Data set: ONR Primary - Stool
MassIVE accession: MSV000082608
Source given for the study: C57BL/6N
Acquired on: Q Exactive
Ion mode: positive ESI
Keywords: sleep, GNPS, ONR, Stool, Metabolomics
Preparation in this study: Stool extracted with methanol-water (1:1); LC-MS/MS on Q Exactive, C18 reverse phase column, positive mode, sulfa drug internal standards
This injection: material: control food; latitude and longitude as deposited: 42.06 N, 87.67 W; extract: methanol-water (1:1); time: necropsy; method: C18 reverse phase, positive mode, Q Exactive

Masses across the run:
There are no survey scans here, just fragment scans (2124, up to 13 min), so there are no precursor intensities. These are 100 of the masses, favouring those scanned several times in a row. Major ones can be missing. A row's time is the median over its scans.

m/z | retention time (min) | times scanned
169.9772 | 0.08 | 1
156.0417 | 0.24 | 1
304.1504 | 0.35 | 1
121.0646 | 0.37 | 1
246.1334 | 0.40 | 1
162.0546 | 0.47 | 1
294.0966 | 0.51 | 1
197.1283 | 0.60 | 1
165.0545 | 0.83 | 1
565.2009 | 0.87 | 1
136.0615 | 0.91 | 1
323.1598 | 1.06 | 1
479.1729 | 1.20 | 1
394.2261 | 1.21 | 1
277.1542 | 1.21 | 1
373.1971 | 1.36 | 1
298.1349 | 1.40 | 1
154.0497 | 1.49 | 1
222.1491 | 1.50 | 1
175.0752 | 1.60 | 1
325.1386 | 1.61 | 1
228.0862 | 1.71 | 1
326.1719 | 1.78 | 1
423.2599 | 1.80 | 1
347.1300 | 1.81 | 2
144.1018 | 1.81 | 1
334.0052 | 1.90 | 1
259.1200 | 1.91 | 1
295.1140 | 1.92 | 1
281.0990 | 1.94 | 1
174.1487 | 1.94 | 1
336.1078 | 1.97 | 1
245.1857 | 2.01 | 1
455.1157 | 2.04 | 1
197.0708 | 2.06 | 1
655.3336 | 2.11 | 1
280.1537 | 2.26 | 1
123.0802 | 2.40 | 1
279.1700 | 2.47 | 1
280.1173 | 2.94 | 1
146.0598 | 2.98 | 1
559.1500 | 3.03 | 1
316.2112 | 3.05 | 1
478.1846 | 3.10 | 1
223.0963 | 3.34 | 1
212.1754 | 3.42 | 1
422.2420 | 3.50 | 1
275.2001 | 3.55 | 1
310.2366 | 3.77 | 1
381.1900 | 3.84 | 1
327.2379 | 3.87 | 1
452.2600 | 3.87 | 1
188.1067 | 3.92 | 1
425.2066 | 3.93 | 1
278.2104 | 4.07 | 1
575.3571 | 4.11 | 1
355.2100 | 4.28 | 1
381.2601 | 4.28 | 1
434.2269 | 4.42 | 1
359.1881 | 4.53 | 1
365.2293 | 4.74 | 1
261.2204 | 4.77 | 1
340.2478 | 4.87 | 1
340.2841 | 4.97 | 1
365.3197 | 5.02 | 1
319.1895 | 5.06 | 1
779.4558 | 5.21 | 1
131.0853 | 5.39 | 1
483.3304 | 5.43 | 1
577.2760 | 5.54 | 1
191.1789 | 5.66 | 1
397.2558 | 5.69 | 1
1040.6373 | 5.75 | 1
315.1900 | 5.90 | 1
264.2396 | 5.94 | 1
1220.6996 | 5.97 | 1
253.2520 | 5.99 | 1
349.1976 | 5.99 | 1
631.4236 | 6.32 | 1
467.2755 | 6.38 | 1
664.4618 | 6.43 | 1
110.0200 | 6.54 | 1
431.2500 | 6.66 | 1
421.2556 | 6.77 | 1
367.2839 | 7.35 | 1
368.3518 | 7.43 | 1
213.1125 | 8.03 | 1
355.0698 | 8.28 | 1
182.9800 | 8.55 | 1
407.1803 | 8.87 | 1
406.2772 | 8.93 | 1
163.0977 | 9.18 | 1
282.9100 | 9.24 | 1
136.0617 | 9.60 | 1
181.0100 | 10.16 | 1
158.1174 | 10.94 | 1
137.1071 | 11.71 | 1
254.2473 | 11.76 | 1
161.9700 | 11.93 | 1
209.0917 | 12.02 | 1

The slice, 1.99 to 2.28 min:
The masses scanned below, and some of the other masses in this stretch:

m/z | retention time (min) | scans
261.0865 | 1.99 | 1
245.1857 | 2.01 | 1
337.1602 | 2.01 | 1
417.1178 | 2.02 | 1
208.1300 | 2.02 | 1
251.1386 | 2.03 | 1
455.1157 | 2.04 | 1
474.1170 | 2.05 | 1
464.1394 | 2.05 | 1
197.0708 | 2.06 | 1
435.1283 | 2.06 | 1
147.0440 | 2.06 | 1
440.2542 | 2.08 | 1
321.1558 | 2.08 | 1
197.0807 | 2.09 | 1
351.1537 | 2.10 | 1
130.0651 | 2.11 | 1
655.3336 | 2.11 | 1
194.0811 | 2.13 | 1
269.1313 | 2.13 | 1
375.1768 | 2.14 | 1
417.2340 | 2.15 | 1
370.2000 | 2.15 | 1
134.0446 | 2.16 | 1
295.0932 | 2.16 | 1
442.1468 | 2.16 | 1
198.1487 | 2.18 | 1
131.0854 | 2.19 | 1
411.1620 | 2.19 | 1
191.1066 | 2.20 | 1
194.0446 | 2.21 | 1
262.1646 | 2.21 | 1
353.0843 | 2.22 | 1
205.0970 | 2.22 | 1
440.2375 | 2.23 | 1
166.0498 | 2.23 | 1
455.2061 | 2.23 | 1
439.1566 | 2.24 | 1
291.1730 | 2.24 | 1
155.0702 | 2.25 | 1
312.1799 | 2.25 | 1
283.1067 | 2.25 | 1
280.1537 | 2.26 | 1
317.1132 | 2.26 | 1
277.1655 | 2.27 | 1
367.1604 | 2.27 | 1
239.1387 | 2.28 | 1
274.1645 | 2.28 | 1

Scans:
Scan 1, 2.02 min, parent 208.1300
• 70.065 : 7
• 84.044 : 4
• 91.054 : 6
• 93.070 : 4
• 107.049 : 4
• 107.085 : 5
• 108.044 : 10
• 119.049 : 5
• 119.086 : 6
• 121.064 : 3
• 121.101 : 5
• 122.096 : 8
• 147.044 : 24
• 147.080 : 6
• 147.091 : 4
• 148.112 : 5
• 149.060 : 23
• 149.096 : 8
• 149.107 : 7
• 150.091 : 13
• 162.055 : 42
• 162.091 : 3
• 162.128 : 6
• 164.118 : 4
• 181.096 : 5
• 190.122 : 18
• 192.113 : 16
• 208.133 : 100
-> Composition C12H18NO2+; not identified further. Estimated probability 0.92.
Peaks:
70.065 C4H8N+ (C8H10O2 lost)
84.044 C4H6NO+ (C8H12O lost)
91.054 C7H7+ (C5H11NO2 lost)
93.070 C7H9+ (C5H9NO2 lost)
107.049 C7H7O+ (C5H11NO lost)
107.085 C8H11+ (C4H7NO2 lost)
108.044 C6H6NO+ (C6H12O lost)
119.049 C8H7O+ (C4H11NO lost)
119.086 C9H11+ (C3H7NO2 lost)
121.064 C8H9O+ (C4H9NO lost)
121.101 C9H13+ (C3H5NO2 lost)
122.096 C8H12N+ (C4H6O2 lost)
147.080 C10H11O+ (C2H7NO lost)
148.112 C10H14N+ (C2H4O2 lost)
149.060 C9H9O2+ (C3H9N lost)
149.096 C10H13O+ (C2H5NO lost)
150.091 C9H12NO+ (C3H6O lost)
162.091 C10H12NO+ (C2H6O lost)
162.128 C11H16N+ (CH2O2 lost)
190.122 C12H16NO+ (H2O lost)
208.133 C12H18NO2+ precursor

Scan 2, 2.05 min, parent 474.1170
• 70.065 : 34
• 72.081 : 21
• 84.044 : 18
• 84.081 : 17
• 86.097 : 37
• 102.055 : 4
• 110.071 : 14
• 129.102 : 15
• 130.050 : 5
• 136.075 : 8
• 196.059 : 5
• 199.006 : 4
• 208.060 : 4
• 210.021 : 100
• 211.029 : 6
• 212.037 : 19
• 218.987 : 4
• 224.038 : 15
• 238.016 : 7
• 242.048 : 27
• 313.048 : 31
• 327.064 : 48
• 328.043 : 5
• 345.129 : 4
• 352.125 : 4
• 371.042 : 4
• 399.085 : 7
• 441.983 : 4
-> Tentative composition C18H24N3O10S+. Estimated probability 0.82.
Peaks:
70.065 C4H8N+
72.081 C4H10N+
84.044 C4H6NO+
84.081 C5H10N+
86.097 C5H12N+
110.071 C5H8N3+
129.102 C6H13N2O+
130.050 C5H8NO3+
136.075 C8H10NO+
196.059 C9H10NO4+
199.006 C8H7O4S+
208.060 C10H10NO4+
210.021 C9H8NO3S+
212.037 C9H10NO3S+
218.987 C5H3N2O8+
224.038 C10H10NO3S+
238.016 C10H8NO4S+
242.048 C10H12NO4S+
313.048 C12H13N2O6S+ (C6H11NO4 lost)
327.064 C13H15N2O6S+ (C5H9NO4 lost)
328.043 C8H14N3O9S+ (C10H10O lost)
345.129 C14H21N2O8+ (C4H3NO2S lost)
399.085 C16H19N2O8S+ (C2H5NO2 lost)

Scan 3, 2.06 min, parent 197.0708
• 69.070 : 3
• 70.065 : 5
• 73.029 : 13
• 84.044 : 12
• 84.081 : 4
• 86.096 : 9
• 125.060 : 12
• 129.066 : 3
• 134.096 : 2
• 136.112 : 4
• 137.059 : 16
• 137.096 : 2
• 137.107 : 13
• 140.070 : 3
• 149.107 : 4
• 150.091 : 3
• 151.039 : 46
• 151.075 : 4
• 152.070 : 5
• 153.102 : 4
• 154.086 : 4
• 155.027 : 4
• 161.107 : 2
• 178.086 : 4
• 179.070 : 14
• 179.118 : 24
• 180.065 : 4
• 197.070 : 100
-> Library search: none. Formula: undetermined. By mass alone: 84.081 C5H10N+, 73.029 C3H5O2+, 70.065 C4H8N+.

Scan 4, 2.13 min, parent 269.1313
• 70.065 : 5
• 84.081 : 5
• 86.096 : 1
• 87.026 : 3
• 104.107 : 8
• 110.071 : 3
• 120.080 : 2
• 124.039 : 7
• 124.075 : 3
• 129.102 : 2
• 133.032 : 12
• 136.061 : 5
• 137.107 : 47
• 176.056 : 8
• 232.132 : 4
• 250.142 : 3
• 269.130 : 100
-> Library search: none. Formula candidates: C13H21N2O2S+ 0.30. By mass alone: 137.107 C8H13N2+, 124.039 C6H6NO2+, 110.071 C5H8N3+, 104.107 C5H14NO+, 84.081 C5H10N+, 70.065 C4H8N+.

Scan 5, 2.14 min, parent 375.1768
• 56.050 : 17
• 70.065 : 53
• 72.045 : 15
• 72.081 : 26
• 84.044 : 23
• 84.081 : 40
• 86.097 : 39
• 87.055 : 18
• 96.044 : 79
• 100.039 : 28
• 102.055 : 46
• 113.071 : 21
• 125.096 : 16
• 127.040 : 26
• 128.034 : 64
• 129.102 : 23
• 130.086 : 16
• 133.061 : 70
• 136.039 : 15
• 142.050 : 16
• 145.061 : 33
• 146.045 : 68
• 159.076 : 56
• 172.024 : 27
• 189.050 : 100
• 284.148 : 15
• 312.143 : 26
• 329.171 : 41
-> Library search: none. Formula candidates: C16H27N2O8+ 0.40. Losses from the precursor: CH2O2 to 329.171. By mass alone: 159.076 C6H11N2O3+, 146.045 C5H8NO4+, 145.061 C5H9N2O3+, 142.050 C6H8NO3+, 130.086 C6H12NO2+, 129.102 C6H13N2O+, 128.034 C5H6NO3+, 125.096 C8H13O+, 113.071 C5H9N2O+, 102.055 C4H8NO2+, 100.039 C4H6NO2+, 96.044 C5H6NO+, 87.055 C3H7N2O+, 86.097 C5H12N+, 84.081 C5H10N+, 84.044 C4H6NO+, 72.081 C4H10N+, 72.045 C3H6NO+, 70.065 C4H8N+, 56.050 C3H6N+.

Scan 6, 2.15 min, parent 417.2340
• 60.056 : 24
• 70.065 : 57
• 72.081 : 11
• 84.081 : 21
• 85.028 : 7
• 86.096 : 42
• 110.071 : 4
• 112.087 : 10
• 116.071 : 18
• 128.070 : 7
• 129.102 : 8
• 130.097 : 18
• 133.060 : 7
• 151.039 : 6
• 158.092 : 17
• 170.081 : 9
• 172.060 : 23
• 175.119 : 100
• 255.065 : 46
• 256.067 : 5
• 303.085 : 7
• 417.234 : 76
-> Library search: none. Formula: undetermined. By mass alone: 172.060 C7H10NO4+, 170.081 C8H12NO3+, 158.092 C6H12N3O2+, 130.097 C5H12N3O+, 129.102 C6H13N2O+, 128.070 C6H10NO2+, 116.071 C5H10NO2+, 112.087 C5H10N3+, 86.096 C5H12N+, 85.028 C4H5O2+, 84.081 C5H10N+, 72.081 C4H10N+, 70.065 C4H8N+.

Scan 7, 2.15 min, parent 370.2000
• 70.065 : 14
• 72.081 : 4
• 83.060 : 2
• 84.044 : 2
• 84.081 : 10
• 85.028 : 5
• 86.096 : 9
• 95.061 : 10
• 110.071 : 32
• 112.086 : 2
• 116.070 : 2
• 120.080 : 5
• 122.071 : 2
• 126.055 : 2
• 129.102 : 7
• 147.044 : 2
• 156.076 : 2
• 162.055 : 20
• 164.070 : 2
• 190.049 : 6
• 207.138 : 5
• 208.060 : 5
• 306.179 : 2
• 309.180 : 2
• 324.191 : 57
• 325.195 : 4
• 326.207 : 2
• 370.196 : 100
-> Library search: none. Formula: undetermined. By mass alone: 129.102 C6H13N2O+, 120.080 C8H10N+, 110.071 C5H8N3+, 95.061 C5H7N2+, 86.096 C5H12N+, 85.028 C4H5O2+, 84.081 C5H10N+, 72.081 C4H10N+, 70.065 C4H8N+.

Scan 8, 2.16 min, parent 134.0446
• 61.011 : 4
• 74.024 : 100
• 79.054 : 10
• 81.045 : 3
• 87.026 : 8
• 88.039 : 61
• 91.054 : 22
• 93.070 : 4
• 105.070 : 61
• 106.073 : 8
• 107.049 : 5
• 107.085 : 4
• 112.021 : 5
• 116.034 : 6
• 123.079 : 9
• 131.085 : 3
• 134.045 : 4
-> Likely Aspartic acid, NC(CC(=O)O)C(=O)O (C4H7NO4, [M+H]+). Estimated probability 0.79.
Possible structures for C4H7NO4 [M+H]+ (probability):
Aspartic acid, NC(CC(=O)O)C(=O)O 0.79
2-acetyloxy-2-aminoacetic acid, CC(=O)OC(N)C(=O)O 0.03
something else 0.18
Peaks:
74.024 C2H4NO2+ (C2H4O2 lost)
88.039 C3H6NO2+ (CH2O2 lost)
116.034 C4H6NO3+ (H2O lost)
134.045 C4H8NO4+ precursor

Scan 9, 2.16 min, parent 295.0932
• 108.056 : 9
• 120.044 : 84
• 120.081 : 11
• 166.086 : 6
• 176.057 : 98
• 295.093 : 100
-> Composition C14H11N6O2+; not identified further. Estimated probability 0.97. Class: Pteridines and derivatives.
Peaks:
108.056 C5H6N3+ (C9H5N3O2 lost)
120.044 C7H6NO+ (C7H5N5O lost)
176.057 C7H6N5O+ (C7H5NO lost)
295.093 C14H11N6O2+ precursor

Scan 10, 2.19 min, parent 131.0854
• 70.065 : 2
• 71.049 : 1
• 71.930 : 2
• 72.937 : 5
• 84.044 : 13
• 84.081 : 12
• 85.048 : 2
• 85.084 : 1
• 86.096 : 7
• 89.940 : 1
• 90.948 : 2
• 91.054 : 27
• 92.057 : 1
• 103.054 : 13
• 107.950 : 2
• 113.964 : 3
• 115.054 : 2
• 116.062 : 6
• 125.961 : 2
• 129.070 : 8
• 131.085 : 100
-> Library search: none. Formula: undetermined. Losses from the precursor: C2H4 to 103.054. By mass alone: 129.070 C10H9+, 115.054 C9H7+, 103.054 C8H7+, 91.054 C7H7+.

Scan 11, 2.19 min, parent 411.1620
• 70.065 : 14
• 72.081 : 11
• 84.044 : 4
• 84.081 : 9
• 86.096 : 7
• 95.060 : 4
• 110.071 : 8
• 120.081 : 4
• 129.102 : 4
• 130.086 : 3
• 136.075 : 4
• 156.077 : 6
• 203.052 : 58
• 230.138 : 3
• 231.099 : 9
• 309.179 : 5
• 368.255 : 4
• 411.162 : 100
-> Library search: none. Formula candidates: C16H23N6O7+ 0.18. Losses from the precursor: C6H12O6 to 231.099. By mass alone: 156.077 C6H10N3O2+, 136.075 C8H10NO+, 129.102 C6H13N2O+, 120.081 C8H10N+, 110.071 C5H8N3+, 95.060 C5H7N2+, 86.096 C5H12N+, 84.081 C5H10N+, 84.044 C4H6NO+, 72.081 C4H10N+, 70.065 C4H8N+.

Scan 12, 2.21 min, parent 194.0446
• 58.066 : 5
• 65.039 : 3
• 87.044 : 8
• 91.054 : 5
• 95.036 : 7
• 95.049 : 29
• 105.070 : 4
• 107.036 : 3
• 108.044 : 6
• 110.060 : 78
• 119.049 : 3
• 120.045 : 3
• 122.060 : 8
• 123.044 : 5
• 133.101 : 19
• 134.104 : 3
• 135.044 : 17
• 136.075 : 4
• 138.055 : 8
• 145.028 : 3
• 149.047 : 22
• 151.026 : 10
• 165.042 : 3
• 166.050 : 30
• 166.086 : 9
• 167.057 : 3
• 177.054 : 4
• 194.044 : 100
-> [M+H-H2O]+ of C9H9NO5; best candidate, uncertain: DIMBOA, COc1ccc2c(c1)OC(O)C(=O)N2O. Estimated probability 0.59.
Possible structures for C9H9NO5 [M+H-H2O]+ (probability):
DIMBOA, COc1ccc2c(c1)OC(O)C(=O)N2O 0.59
something else 0.41
Peaks:
91.054 C7H7+ (C2HNO4 lost)
95.049 C6H7O+ (C3HNO3 lost)
108.044 C6H6NO+ (C3H2O3 lost)
110.060 C6H8NO+ (C3O3 lost)
122.060 C7H8NO+ (C2O3 lost)
123.044 C7H7O2+ (C2HNO2 lost)
135.044 C8H7O2+ (CHNO2 lost)
138.055 C7H8NO2+ (C2O2 lost)
149.047 C8H7NO2+•
151.026 C7H5NO3+•
166.050 C8H8NO3+ (CO lost)
194.044 C9H8NO4+ precursor

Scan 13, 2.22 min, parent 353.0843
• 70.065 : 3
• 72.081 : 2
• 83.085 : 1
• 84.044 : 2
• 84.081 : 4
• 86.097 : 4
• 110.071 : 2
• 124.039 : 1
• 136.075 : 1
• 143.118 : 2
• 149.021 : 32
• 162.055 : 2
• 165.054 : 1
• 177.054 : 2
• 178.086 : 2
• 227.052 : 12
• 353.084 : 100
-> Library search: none. Formula: undetermined. By mass alone: 143.118 C7H15N2O+, 86.097 C5H12N+, 84.081 C5H10N+, 84.044 C4H6NO+, 72.081 C4H10N+, 70.065 C4H8N+.

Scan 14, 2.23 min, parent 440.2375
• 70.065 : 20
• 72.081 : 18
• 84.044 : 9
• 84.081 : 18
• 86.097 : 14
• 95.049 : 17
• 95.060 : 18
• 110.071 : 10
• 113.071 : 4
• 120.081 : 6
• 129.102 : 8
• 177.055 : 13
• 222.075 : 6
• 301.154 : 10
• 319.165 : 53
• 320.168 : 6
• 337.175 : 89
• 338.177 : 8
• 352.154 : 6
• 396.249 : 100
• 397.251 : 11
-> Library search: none. Formula: undetermined. Losses from the precursor: CO2 to 396.249. By mass alone: 129.102 C6H13N2O+, 120.081 C8H10N+, 110.071 C5H8N3+, 95.060 C5H7N2+, 95.049 C6H7O+, 86.097 C5H12N+, 84.081 C5H10N+, 84.044 C4H6NO+, 72.081 C4H10N+, 70.065 C4H8N+.

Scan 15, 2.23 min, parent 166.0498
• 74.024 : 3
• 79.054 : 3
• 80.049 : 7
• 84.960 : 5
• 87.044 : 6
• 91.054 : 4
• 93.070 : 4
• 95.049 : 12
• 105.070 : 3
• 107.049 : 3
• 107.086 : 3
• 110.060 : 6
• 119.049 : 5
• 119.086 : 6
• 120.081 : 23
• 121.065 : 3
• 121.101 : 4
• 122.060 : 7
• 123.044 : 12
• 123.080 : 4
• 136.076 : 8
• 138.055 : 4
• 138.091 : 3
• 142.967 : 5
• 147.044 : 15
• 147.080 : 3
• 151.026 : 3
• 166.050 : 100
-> Tentative composition C8H8NO3+. May be an in-source fragment.

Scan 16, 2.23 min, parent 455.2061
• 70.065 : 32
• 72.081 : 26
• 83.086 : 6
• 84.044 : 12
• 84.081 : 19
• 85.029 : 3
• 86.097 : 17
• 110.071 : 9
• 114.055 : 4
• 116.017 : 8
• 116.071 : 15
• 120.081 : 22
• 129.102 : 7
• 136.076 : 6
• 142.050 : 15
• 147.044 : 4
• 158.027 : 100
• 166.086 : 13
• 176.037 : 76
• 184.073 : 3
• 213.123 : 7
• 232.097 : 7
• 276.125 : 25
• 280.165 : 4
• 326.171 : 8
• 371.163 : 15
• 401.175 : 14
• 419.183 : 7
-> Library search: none. Formula candidates: C19H31N6O5S+ 0.31. Losses from the precursor: 3 H2O to 401.175. By mass alone: 166.086 C9H12NO2+, 142.050 C6H8NO3+, 136.076 C8H10NO+, 129.102 C6H13N2O+, 120.081 C8H10N+, 116.071 C5H10NO2+, 110.071 C5H8N3+, 86.097 C5H12N+, 84.081 C5H10N+, 84.044 C4H6NO+, 83.086 C6H11+, 72.081 C4H10N+, 70.065 C4H8N+.

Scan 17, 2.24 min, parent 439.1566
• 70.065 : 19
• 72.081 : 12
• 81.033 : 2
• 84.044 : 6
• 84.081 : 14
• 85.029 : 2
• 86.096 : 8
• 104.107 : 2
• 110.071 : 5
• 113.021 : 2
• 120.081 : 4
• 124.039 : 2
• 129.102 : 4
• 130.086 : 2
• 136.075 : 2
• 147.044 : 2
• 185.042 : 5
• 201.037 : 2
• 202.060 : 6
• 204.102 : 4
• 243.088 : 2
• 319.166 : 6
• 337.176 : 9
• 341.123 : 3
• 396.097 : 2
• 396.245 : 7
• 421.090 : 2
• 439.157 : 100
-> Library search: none. Formula candidates: C17H23N6O8+ 0.09. By mass alone: 136.075 C8H10NO+, 130.086 C6H12NO2+, 129.102 C6H13N2O+, 124.039 C6H6NO2+, 120.081 C8H10N+, 110.071 C5H8N3+, 104.107 C5H14NO+, 86.096 C5H12N+, 85.029 C4H5O2+, 84.081 C5H10N+, 84.044 C4H6NO+, 81.033 C5H5O+, 72.081 C4H10N+, 70.065 C4H8N+.

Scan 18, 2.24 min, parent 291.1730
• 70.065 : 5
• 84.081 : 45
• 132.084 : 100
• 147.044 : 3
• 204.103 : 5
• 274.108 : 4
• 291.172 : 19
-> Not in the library, but it fragments like Met-Leu (CSCCC(N)C(=O)NC(CC(C)C)C(=O)O) offset by +28.0313 = +C2H4. That gives C13H26N2O3S ([M+H]+). The formula is firmer than the structure.
Peaks:
70.065 C4H8N+
84.081 C5H10N+
132.084 C6H14NS+ (C7H13NO3 lost)
291.172 C13H27N2O3S+ precursor

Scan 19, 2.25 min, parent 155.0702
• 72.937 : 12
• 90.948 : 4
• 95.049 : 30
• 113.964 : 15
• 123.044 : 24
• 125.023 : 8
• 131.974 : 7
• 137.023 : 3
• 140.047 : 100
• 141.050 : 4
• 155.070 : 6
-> Likely formula C8H10O3 ([M+H]+, ion C8H11O3+). Estimated probability 0.99.
Possible structures for C8H10O3 [M+H]+ (probability):
Syringol, COc1cccc(OC)c1O 0.49
2,5-Dimethoxyphenol, COc1ccc(OC)c(O)c1 0.05
something else 0.46
Peaks:
95.049 C6H7O+ (C2H4O2 lost)
123.044 C7H7O2+ (CH4O lost)
125.023 C6H5O3+ (C2H6 lost)
140.047 C7H8O3+•
155.070 C8H11O3+ precursor

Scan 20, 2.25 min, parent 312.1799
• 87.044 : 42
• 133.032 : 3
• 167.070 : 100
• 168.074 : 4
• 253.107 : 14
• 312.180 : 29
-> Likely formula C16H26NO5 ([M]+, ion C16H26NO5+). Estimated probability 0.75.
Peaks:
87.044 C4H7O2+
167.070 C9H11O3+ (C7H15NO2 lost)
253.107 C13H17O5+ (C3H9N lost)
312.180 C16H26NO5+ precursor

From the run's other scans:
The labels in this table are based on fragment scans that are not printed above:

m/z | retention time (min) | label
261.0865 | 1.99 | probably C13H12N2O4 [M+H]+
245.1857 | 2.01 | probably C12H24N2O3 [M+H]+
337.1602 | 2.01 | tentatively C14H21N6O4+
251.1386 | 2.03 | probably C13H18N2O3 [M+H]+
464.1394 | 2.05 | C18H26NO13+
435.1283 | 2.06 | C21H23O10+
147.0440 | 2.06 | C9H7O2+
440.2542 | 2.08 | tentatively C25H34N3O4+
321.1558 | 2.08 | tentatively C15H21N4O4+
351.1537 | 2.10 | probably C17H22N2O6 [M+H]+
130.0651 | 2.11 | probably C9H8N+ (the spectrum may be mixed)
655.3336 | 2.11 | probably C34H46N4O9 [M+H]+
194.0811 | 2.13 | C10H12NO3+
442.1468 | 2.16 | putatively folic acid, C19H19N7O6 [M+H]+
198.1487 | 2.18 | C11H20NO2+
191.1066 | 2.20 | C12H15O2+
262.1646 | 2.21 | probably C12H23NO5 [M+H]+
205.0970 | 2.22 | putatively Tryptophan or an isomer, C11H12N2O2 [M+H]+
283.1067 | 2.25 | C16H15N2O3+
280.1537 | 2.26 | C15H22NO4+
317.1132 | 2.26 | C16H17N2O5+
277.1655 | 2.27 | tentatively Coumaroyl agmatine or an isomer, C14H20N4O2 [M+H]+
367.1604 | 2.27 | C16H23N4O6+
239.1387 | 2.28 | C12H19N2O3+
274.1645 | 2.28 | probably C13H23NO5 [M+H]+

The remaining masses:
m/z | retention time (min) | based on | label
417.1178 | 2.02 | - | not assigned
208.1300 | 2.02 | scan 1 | C12H18NO2+
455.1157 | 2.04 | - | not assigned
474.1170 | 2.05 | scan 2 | tentatively C18H24N3O10S+
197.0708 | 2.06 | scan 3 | not assigned
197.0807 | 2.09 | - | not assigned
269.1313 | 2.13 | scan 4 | not assigned
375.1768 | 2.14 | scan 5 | not assigned
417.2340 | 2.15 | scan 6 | not assigned
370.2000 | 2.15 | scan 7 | not assigned
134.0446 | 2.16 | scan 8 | likely Aspartic acid, C4H7NO4 [M+H]+
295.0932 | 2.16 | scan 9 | C14H11N6O2+
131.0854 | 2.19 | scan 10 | not assigned
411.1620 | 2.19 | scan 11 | not assigned
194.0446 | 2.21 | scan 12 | tentatively DIMBOA, C9H9NO5 [M+H-H2O]+
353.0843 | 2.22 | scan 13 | not assigned
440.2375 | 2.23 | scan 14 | not assigned
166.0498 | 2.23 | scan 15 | tentatively C8H8NO3+
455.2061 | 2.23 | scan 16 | not assigned
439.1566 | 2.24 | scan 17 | not assigned
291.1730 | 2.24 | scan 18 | probably C13H26N2O3S [M+H]+
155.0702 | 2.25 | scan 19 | probably C8H10O3 [M+H]+
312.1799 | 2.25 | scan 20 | probably C16H26NO5 [M]+